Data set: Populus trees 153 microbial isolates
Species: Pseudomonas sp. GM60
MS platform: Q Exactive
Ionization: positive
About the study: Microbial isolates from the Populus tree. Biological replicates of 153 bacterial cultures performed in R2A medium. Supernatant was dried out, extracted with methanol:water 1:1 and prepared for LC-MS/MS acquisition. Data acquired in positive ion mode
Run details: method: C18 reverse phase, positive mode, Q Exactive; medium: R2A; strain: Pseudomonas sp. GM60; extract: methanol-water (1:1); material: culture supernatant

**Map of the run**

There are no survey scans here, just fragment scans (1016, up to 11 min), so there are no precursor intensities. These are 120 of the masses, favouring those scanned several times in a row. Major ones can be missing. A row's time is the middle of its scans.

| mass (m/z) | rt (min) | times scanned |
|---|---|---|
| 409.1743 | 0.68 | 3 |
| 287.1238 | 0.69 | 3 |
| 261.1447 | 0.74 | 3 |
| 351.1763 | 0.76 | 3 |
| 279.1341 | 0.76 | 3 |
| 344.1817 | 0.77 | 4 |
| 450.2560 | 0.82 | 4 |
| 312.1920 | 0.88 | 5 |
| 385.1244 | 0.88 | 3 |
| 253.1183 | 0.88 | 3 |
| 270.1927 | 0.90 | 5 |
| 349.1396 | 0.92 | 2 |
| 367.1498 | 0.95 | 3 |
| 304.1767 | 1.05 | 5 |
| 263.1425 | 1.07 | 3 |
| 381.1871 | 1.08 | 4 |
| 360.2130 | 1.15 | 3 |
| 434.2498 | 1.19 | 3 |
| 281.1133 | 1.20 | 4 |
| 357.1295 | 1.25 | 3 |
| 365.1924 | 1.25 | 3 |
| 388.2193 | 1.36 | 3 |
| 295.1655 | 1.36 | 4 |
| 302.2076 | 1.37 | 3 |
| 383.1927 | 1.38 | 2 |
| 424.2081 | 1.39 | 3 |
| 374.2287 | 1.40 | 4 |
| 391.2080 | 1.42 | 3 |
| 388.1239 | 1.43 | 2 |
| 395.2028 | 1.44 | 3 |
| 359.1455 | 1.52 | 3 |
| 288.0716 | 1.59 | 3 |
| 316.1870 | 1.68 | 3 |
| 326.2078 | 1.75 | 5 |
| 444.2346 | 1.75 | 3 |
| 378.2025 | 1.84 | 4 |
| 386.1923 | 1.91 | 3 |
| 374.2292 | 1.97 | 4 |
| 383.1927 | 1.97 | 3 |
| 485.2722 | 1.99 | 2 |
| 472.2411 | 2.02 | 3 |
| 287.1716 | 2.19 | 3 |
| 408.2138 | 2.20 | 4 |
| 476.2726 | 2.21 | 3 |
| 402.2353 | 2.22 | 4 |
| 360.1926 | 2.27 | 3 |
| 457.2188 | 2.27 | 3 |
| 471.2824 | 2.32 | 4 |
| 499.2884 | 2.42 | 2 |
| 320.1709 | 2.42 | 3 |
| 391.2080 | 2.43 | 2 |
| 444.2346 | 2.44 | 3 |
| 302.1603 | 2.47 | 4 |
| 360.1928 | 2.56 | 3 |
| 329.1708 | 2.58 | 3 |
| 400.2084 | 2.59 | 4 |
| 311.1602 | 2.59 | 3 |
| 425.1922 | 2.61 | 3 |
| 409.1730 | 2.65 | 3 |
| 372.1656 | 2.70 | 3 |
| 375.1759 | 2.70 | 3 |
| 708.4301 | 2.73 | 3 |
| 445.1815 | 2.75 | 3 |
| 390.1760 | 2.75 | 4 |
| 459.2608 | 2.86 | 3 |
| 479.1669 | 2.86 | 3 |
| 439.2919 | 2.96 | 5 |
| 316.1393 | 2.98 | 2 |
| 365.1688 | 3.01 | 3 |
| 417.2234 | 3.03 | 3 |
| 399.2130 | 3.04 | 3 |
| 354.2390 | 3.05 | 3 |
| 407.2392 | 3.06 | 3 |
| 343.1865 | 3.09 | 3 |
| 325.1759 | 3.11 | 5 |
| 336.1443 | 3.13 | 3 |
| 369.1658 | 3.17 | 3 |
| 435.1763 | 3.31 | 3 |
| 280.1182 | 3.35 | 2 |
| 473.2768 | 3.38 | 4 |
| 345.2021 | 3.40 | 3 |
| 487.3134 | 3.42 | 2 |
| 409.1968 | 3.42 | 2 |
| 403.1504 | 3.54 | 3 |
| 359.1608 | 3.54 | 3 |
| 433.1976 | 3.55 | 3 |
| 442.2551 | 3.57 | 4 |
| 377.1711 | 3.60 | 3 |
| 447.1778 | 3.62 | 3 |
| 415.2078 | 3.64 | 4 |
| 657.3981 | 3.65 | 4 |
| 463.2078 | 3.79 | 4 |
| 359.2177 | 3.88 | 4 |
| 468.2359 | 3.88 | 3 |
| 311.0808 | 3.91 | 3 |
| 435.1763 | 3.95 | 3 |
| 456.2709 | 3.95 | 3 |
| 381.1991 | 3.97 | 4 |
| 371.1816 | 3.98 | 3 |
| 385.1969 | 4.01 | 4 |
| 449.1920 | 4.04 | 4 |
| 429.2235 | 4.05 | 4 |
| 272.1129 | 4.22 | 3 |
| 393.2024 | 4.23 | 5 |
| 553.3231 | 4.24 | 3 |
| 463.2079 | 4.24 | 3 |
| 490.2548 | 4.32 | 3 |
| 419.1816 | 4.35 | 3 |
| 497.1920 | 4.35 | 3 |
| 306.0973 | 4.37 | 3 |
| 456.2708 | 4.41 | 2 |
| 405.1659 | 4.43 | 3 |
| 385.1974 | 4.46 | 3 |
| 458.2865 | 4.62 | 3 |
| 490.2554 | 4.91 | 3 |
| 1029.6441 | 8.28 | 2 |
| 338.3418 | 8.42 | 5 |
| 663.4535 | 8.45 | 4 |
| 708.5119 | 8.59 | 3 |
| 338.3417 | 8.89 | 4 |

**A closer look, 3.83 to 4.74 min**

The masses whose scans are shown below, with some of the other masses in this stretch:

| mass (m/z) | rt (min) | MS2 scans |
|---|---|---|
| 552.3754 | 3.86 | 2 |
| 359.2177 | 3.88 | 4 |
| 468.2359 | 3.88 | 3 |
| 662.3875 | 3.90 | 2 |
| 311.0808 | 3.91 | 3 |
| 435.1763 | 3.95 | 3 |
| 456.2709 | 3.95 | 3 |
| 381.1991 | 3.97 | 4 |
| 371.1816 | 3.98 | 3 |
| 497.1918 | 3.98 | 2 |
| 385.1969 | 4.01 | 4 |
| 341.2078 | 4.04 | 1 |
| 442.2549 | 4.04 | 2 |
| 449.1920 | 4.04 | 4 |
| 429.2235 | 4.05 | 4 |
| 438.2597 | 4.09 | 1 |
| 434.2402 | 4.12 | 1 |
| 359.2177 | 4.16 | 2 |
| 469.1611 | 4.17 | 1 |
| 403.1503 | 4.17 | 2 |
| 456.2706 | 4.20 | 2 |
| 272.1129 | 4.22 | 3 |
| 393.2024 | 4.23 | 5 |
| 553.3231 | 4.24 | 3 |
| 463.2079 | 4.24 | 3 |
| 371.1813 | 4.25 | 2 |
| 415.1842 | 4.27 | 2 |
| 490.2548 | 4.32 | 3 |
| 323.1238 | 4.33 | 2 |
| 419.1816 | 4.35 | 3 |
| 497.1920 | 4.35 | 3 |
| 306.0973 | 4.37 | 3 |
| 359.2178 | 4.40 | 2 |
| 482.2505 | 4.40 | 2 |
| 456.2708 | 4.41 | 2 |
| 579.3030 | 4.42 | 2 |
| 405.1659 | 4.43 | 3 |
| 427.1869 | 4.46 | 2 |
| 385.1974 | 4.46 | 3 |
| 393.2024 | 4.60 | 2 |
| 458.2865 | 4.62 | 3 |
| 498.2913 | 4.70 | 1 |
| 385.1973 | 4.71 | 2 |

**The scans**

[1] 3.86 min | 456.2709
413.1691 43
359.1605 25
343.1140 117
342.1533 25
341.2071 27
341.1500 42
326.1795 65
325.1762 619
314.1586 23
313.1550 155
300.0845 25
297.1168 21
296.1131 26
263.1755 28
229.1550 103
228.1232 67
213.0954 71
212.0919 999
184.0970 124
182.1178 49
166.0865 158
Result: Likely formula C22H37N3O7 ([M+H]+, ion C22H38N3O7+). Confidence 0.85. Likely class: Carboxylic acids and derivatives.
Fragment ions: 325.1762 C16H25N2O5+ | 229.1550 C11H21N2O3+ | 228.1232 C11H18NO4+ | 212.0919 C10H14NO4+ | 184.0970 C9H14NO3+ | 182.1178 C10H16NO2+ | 166.0865 C9H12NO2+

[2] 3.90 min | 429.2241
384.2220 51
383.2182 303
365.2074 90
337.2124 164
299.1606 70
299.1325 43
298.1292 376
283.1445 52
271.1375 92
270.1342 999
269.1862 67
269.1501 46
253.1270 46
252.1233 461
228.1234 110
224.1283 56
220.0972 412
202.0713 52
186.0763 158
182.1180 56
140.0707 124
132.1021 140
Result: Likely formula C20H32N2O8 ([M+H]+, ion C20H33N2O8+). Confidence 0.85. Likely class: Carboxylic acids and derivatives.
Fragment ions: 383.2182 C19H31N2O6+ (loss of CH2O2) | 365.2074 C19H29N2O5+ (loss of CH2O2 + H2O) | 337.2124 C18H29N2O4+ (loss of C2H4O4) | 299.1606 C14H23N2O5+ | 298.1292 C14H20NO6+ | 283.1445 C17H19N2O2+ | 270.1342 C13H20NO5+ | 269.1862 C14H25N2O3+ | 269.1501 C13H21N2O4+ | 252.1233 C13H18NO4+ | 228.1234 C11H18NO4+ | 224.1283 C12H18NO3+ | 220.0972 C12H14NO3+ | 202.0713 C8H12NO5+ | 186.0763 C8H12NO4+ | 182.1180 C10H16NO2+ | 140.0707 C7H10NO2+ | 132.1021 C6H14NO2+

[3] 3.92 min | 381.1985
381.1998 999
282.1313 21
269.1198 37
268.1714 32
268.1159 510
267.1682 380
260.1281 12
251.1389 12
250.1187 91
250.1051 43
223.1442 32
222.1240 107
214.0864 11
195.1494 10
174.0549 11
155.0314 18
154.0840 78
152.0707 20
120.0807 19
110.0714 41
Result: Likely formula C17H30N2O6 ([M+Na]+, ion C17H30N2NaO6+). A better scan would help confirm this. Confidence 0.79.
Ranked candidates for C17H30N2O6 [M+Na]+: CC(C)CC(NC(=O)C(CC(C)C)NC(=O)CCCC(=O)O)C(=O)O (in silico) 10% | something else 90%
Fragment ions: 381.1998 C17H30N2NaO6+ precursor | 282.1313 C12H21NNaO5+ (loss of C5H9NO) | 268.1159 C11H19NNaO5+ | 267.1682 C12H24N2NaO3+ | 250.1051 C11H17NNaO4+ | 223.1442 C12H19N2O2+ | 154.0840 C6H13NNaO2+ | 152.0707 C8H10NO2+

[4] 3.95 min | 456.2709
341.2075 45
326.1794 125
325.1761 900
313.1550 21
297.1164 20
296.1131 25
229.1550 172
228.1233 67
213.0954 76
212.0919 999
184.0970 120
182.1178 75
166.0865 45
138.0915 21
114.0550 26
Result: Likely formula C22H37N3O7 ([M+H]+, ion C22H38N3O7+). Confidence 0.88. Likely class: Carboxylic acids and derivatives.
Fragment ions: 341.2075 C17H29N2O5+ | 325.1761 C16H25N2O5+ | 229.1550 C11H21N2O3+ | 228.1233 C11H18NO4+ | 212.0919 C10H14NO4+ | 184.0970 C9H14NO3+ | 182.1178 C10H16NO2+ | 166.0865 C9H12NO2+

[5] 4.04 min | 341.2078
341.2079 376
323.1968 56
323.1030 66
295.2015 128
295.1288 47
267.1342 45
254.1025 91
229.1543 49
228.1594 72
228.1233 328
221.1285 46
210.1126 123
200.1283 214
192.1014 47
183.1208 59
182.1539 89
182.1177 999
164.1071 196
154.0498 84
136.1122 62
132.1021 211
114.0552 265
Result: Likely formula C17H28N2O5 ([M+H]+, ion C17H29N2O5+). Confidence 0.95. Likely class: Carboxylic acids and derivatives.
Fragment ions: 341.2079 C17H29N2O5+ precursor | 323.1968 C17H27N2O4+ (loss of H2O) | 295.2015 C16H27N2O3+ (loss of CH2O2) | 267.1342 C13H19N2O4+ (loss of C4H10O) | 254.1025 C12H16NO5+ (loss of C5H13N) | 229.1543 C11H21N2O3+ | 228.1594 C12H22NO3+ | 228.1233 C11H18NO4+ | 221.1285 C12H17N2O2+ | 210.1126 C11H16NO3+ | 200.1283 C10H18NO3+ | 192.1014 C11H14NO2+ | 182.1539 C11H20NO+ | 182.1177 C10H16NO2+ | 164.1071 C10H14NO+ | 154.0498 C7H8NO3+ | 136.1122 C9H14N+ | 132.1021 C6H14NO2+ | 114.0552 C5H8NO2+

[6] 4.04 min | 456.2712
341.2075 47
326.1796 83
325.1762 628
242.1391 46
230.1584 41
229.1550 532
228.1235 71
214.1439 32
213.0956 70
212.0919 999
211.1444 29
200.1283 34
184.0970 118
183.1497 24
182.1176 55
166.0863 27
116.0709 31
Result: Likely formula C22H37N3O7 ([M+H]+, ion C22H38N3O7+). Confidence 0.88. Likely class: Carboxylic acids and derivatives.
Fragment ions: 341.2075 C17H29N2O5+ | 325.1762 C16H25N2O5+ | 242.1391 C12H20NO4+ | 229.1550 C11H21N2O3+ | 228.1235 C11H18NO4+ | 212.0919 C10H14NO4+ | 184.0970 C9H14NO3+ | 182.1176 C10H16NO2+

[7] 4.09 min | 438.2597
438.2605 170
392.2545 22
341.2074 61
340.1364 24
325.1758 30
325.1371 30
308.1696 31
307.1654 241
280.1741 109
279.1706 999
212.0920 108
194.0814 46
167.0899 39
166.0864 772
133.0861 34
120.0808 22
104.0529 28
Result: Likely formula C22H35N3O6 ([M+H]+, ion C22H36N3O6+). Confidence 0.78.
Fragment ions: 438.2605 C22H36N3O6+ precursor | 341.2074 C17H29N2O5+ (loss of C5H7NO) | 307.1654 C16H23N2O4+ | 279.1706 C15H23N2O3+ | 212.0920 C10H14NO4+ | 194.0814 C10H12NO3+ | 166.0864 C9H12NO2+

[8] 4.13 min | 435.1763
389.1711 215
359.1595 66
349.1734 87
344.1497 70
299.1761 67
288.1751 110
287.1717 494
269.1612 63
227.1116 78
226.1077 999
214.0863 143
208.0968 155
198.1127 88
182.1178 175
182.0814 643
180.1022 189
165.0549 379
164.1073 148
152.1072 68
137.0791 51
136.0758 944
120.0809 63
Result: Likely formula C21H26N2O8 ([M+H]+, ion C21H27N2O8+). Confidence 0.89. Likely class: Carboxylic acids and derivatives.
Fragment ions: 389.1711 C20H25N2O6+ (loss of CH2O2) | 359.1595 C19H23N2O5+ (loss of C2H4O3) | 344.1497 C19H22NO5+ (loss of C2H5NO3) | 299.1761 C18H23N2O2+ | 226.1077 C11H16NO4+ | 214.0863 C13H12NO2+ | 208.0968 C11H14NO3+ | 198.1127 C10H16NO3+ | 182.1178 C10H16NO2+ | 182.0814 C9H12NO3+ | 180.1022 C10H14NO2+ | 165.0549 C9H9O3+ | 164.1073 C10H14NO+ | 152.1072 C9H14NO+ | 136.0758 C8H10NO+

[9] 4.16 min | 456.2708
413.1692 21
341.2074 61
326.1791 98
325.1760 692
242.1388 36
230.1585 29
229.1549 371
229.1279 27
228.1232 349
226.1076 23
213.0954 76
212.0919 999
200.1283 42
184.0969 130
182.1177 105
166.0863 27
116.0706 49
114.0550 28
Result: Likely formula C22H37N3O7 ([M+H]+, ion C22H38N3O7+). Confidence 0.88. Likely class: Carboxylic acids and derivatives.
Fragment ions: 341.2074 C17H29N2O5+ | 325.1760 C16H25N2O5+ | 229.1549 C11H21N2O3+ | 228.1232 C11H18NO4+ | 212.0919 C10H14NO4+ | 200.1283 C10H18NO3+ | 184.0969 C9H14NO3+ | 182.1177 C10H16NO2+ | 116.0706 C5H10NO2+

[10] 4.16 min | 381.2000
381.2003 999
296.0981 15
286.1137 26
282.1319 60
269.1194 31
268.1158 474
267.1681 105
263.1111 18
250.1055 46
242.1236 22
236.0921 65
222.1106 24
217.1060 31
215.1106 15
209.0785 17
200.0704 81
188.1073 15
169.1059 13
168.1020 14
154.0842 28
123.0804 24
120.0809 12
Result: Likely formula C17H30N2O6 ([M+Na]+, ion C17H30N2NaO6+). A better scan would help confirm this. Confidence 0.79.
Fragment ions: 381.2003 C17H30N2NaO6+ precursor | 282.1319 C12H21NNaO5+ (loss of C5H9NO) | 268.1158 C11H19NNaO5+ | 267.1681 C12H24N2NaO3+ | 250.1055 C11H17NNaO4+ | 222.1106 C10H17NNaO3+ | 200.0704 C12H10NO2+ | 154.0842 C6H13NNaO2+ | 123.0804 C8H11O+

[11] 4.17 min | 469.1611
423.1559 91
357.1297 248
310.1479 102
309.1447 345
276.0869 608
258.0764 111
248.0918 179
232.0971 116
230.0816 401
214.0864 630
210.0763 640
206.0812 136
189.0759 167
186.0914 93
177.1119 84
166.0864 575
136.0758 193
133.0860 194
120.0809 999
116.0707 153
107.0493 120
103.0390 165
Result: The ion is best explained as C24H25N2O8+.
Fragment ions: 423.1559 C23H23N2O6+ (loss of CH2O2) | 276.0869 C14H14NO5+ | 258.0764 C14H12NO4+ | 248.0918 C13H14NO4+ | 232.0971 C13H14NO3+ | 230.0816 C13H12NO3+ | 214.0864 C13H12NO2+ | 210.0763 C10H12NO4+ | 206.0812 C11H12NO3+ | 189.0759 C8H13O5+ | 186.0914 C12H12NO+ | 177.1119 C8H17O4+ | 166.0864 C9H12NO2+ | 136.0758 C8H10NO+ | 133.0860 C6H13O3+ | 116.0707 C5H10NO2+ | 107.0493 C7H7O+ | 103.0390 C4H7O3+

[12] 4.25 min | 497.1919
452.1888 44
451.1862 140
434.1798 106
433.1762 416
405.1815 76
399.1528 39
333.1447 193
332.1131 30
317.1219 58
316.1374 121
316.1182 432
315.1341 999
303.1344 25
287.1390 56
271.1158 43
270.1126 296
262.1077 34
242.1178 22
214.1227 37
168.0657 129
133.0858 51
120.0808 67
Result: Likely formula C26H28N2O8 ([M+H]+, ion C26H29N2O8+). Confidence 0.86. Likely class: Carboxylic acids and derivatives.
Fragment ions: 451.1862 C25H27N2O6+ (loss of CH2O2) | 433.1762 C25H25N2O5+ (loss of CH2O2 + H2O) | 405.1815 C24H25N2O4+ (loss of C2H4O4) | 333.1447 C17H21N2O5+ | 316.1182 C17H18NO5+ | 315.1341 C17H19N2O4+ | 287.1390 C16H19N2O3+ | 270.1126 C16H16NO3+ | 168.0657 C8H10NO3+ | 133.0858 C6H13O3+

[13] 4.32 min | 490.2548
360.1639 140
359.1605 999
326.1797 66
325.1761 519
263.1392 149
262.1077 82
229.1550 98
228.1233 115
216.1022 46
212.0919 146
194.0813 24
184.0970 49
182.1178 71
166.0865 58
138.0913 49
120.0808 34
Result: Likely formula C25H35N3O7 ([M+H]+, ion C25H36N3O7+). Confidence 0.89.
Fragment ions: 359.1605 C19H23N2O5+ | 325.1761 C16H25N2O5+ | 263.1392 C14H19N2O3+ | 262.1077 C14H16NO4+ | 229.1550 C11H21N2O3+ | 228.1233 C11H18NO4+ | 216.1022 C13H14NO2+ | 212.0919 C10H14NO4+ | 184.0970 C9H14NO3+ | 182.1178 C10H16NO2+ | 166.0865 C9H12NO2+ | 138.0913 C8H12NO+

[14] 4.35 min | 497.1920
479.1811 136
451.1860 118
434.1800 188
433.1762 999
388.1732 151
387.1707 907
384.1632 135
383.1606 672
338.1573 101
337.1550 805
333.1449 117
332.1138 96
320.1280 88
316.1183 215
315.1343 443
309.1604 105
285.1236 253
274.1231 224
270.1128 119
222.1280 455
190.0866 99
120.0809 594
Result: Tentative composition C26H29N2O8+. Confidence 0.78. Likely class: Carboxylic acids and derivatives. A better scan would help confirm this.
Fragment ions: 479.1811 C26H27N2O7+ (loss of H2O) | 451.1860 C25H27N2O6+ (loss of CH2O2) | 433.1762 C25H25N2O5+ (loss of CH2O2 + H2O) | 387.1707 C24H23N2O3+ | 383.1606 C21H23N2O5+ | 337.1550 C20H21N2O3+ | 333.1449 C17H21N2O5+ | 332.1138 C17H18NO6+ | 320.1280 C20H18NO3+ | 316.1183 C17H18NO5+ | 315.1343 C17H19N2O4+ | 309.1604 C19H21N2O2+ | 285.1236 C16H17N2O3+ | 274.1231 C19H16NO+ | 270.1128 C16H16NO3+ | 222.1280 C16H16N+ | 190.0866 C11H12NO2+

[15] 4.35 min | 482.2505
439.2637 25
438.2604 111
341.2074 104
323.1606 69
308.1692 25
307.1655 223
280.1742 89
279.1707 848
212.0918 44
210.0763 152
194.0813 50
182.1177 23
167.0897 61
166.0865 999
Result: Precursor loses CO2 to 438.2604, C8H13NO5 to 279.1707. Tentative formulas, best first: C23H36N3O8+, score 0.10.

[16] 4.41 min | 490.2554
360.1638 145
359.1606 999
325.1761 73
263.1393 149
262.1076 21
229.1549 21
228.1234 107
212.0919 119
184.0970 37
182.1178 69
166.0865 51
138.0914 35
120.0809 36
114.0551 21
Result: Likely formula C25H35N3O7 ([M+H]+, ion C25H36N3O7+). Confidence 0.89.
Fragment ions: 359.1606 C19H23N2O5+ | 325.1761 C16H25N2O5+ | 263.1393 C14H19N2O3+ | 228.1234 C11H18NO4+ | 212.0919 C10H14NO4+ | 182.1178 C10H16NO2+ | 166.0865 C9H12NO2+

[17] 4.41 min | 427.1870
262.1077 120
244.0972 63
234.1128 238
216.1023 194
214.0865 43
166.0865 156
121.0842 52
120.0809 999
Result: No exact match. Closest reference: Valylphenylalanine, CC(C)C(N)C(=O)NC(Cc1ccccc1)C(=O)O ([M+H]+ 265.1547), shifted by +162.0317 (+C9H6O3). That gives C23H26N2O6 ([M+H]+). The scaffold is a hypothesis.
Fragment ions: 234.1128 C13H16NO3+ | 166.0865 C9H12NO2+

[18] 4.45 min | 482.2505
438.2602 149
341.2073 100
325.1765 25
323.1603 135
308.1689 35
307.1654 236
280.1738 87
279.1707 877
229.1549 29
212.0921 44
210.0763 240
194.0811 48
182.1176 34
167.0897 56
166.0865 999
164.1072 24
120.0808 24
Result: Precursor loses CO2 to 438.2602, C8H13NO5 to 279.1707. Tentative formulas, best first: C23H36N3O8+, score 0.20.

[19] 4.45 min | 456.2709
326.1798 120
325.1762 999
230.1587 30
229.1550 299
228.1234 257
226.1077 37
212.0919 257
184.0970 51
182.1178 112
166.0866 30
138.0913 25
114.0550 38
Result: Likely formula C22H37N3O7 ([M+H]+, ion C22H38N3O7+). Confidence 0.89. Likely class: Carboxylic acids and derivatives.
Fragment ions: 325.1762 C16H25N2O5+ | 229.1550 C11H21N2O3+ | 228.1234 C11H18NO4+ | 212.0919 C10H14NO4+ | 184.0970 C9H14NO3+ | 182.1178 C10H16NO2+

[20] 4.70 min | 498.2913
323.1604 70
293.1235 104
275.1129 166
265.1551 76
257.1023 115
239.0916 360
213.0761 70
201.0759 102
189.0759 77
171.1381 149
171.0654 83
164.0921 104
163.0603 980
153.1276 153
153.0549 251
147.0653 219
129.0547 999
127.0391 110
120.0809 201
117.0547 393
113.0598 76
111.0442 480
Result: Composition C22H44NO11+; not identified further. Confidence 1.00.
Fragment ions: 293.1235 C12H21O8+ | 257.1023 C12H17O6+ | 239.0916 C12H15O5+ | 213.0761 C10H13O5+ | 201.0759 C9H13O5+ | 189.0759 C8H13O5+ | 171.1381 C10H19O2+ | 171.0654 C8H11O4+ | 164.0921 C6H14NO4+ | 163.0603 C6H11O5+ | 153.1276 C10H17O+ | 153.0549 C8H9O3+ | 147.0653 C6H11O4+ | 129.0547 C6H9O3+ | 127.0391 C6H7O3+ | 117.0547 C5H9O3+ | 113.0598 C6H9O2+ | 111.0442 C6H7O2+

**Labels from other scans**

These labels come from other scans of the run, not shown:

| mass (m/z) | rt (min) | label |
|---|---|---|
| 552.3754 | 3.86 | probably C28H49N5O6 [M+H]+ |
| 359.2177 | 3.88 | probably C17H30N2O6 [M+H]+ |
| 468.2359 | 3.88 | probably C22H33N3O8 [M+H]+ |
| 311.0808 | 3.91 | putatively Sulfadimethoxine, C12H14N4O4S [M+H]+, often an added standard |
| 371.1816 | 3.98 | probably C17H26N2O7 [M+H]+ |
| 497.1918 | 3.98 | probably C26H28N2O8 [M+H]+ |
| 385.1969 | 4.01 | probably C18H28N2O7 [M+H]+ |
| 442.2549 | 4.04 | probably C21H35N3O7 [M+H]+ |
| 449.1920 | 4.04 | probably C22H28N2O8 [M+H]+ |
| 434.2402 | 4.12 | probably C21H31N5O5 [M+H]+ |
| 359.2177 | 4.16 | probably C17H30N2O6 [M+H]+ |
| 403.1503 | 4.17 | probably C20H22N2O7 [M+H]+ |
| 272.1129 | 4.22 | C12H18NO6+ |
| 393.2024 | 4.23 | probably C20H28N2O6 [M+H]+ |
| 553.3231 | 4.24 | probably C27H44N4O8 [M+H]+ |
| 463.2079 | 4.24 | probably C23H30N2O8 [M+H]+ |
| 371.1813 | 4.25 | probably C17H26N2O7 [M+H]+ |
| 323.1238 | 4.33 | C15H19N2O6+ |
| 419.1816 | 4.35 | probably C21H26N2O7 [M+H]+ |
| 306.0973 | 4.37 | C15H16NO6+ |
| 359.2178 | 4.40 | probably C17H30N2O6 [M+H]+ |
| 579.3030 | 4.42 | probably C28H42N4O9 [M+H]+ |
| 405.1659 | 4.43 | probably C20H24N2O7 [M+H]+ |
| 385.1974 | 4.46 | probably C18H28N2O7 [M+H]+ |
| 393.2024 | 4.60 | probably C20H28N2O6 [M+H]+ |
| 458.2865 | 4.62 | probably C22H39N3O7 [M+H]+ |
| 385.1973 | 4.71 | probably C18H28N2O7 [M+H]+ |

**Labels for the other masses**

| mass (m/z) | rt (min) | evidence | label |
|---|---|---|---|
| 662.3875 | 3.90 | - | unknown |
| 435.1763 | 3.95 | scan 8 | probably C21H26N2O8 [M+H]+ |
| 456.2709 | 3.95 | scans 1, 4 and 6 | probably C22H37N3O7 [M+H]+ |
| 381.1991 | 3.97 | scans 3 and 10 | probably C17H30N2O6 [M+Na]+ |
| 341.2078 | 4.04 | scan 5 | probably C17H28N2O5 [M+H]+ |
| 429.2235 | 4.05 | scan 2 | probably C20H32N2O8 [M+H]+ |
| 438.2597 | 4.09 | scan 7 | probably C22H35N3O6 [M+H]+ |
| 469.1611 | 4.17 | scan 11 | C24H25N2O8+ |
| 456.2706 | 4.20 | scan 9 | probably C22H37N3O7 [M+H]+ |
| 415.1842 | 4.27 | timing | probably [M+Na]+ of the molecule that gives 393.2024 (C20H28N2O6) |
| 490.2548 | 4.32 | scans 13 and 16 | probably C25H35N3O7 [M+H]+ |
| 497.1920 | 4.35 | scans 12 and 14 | probably C26H28N2O8 [M+H]+ |
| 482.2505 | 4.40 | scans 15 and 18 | unknown |
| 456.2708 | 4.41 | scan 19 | probably C22H37N3O7 [M+H]+ |
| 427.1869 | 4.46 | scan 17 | probably C23H26N2O6 [M+H]+ |
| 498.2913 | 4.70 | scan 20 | C22H44NO11+ |

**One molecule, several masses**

- At 4.23 min, 2 masses probably come from one molecule, C20H28N2O6: 393.2024 [M+H]+ and 415.1842 [M+Na]+.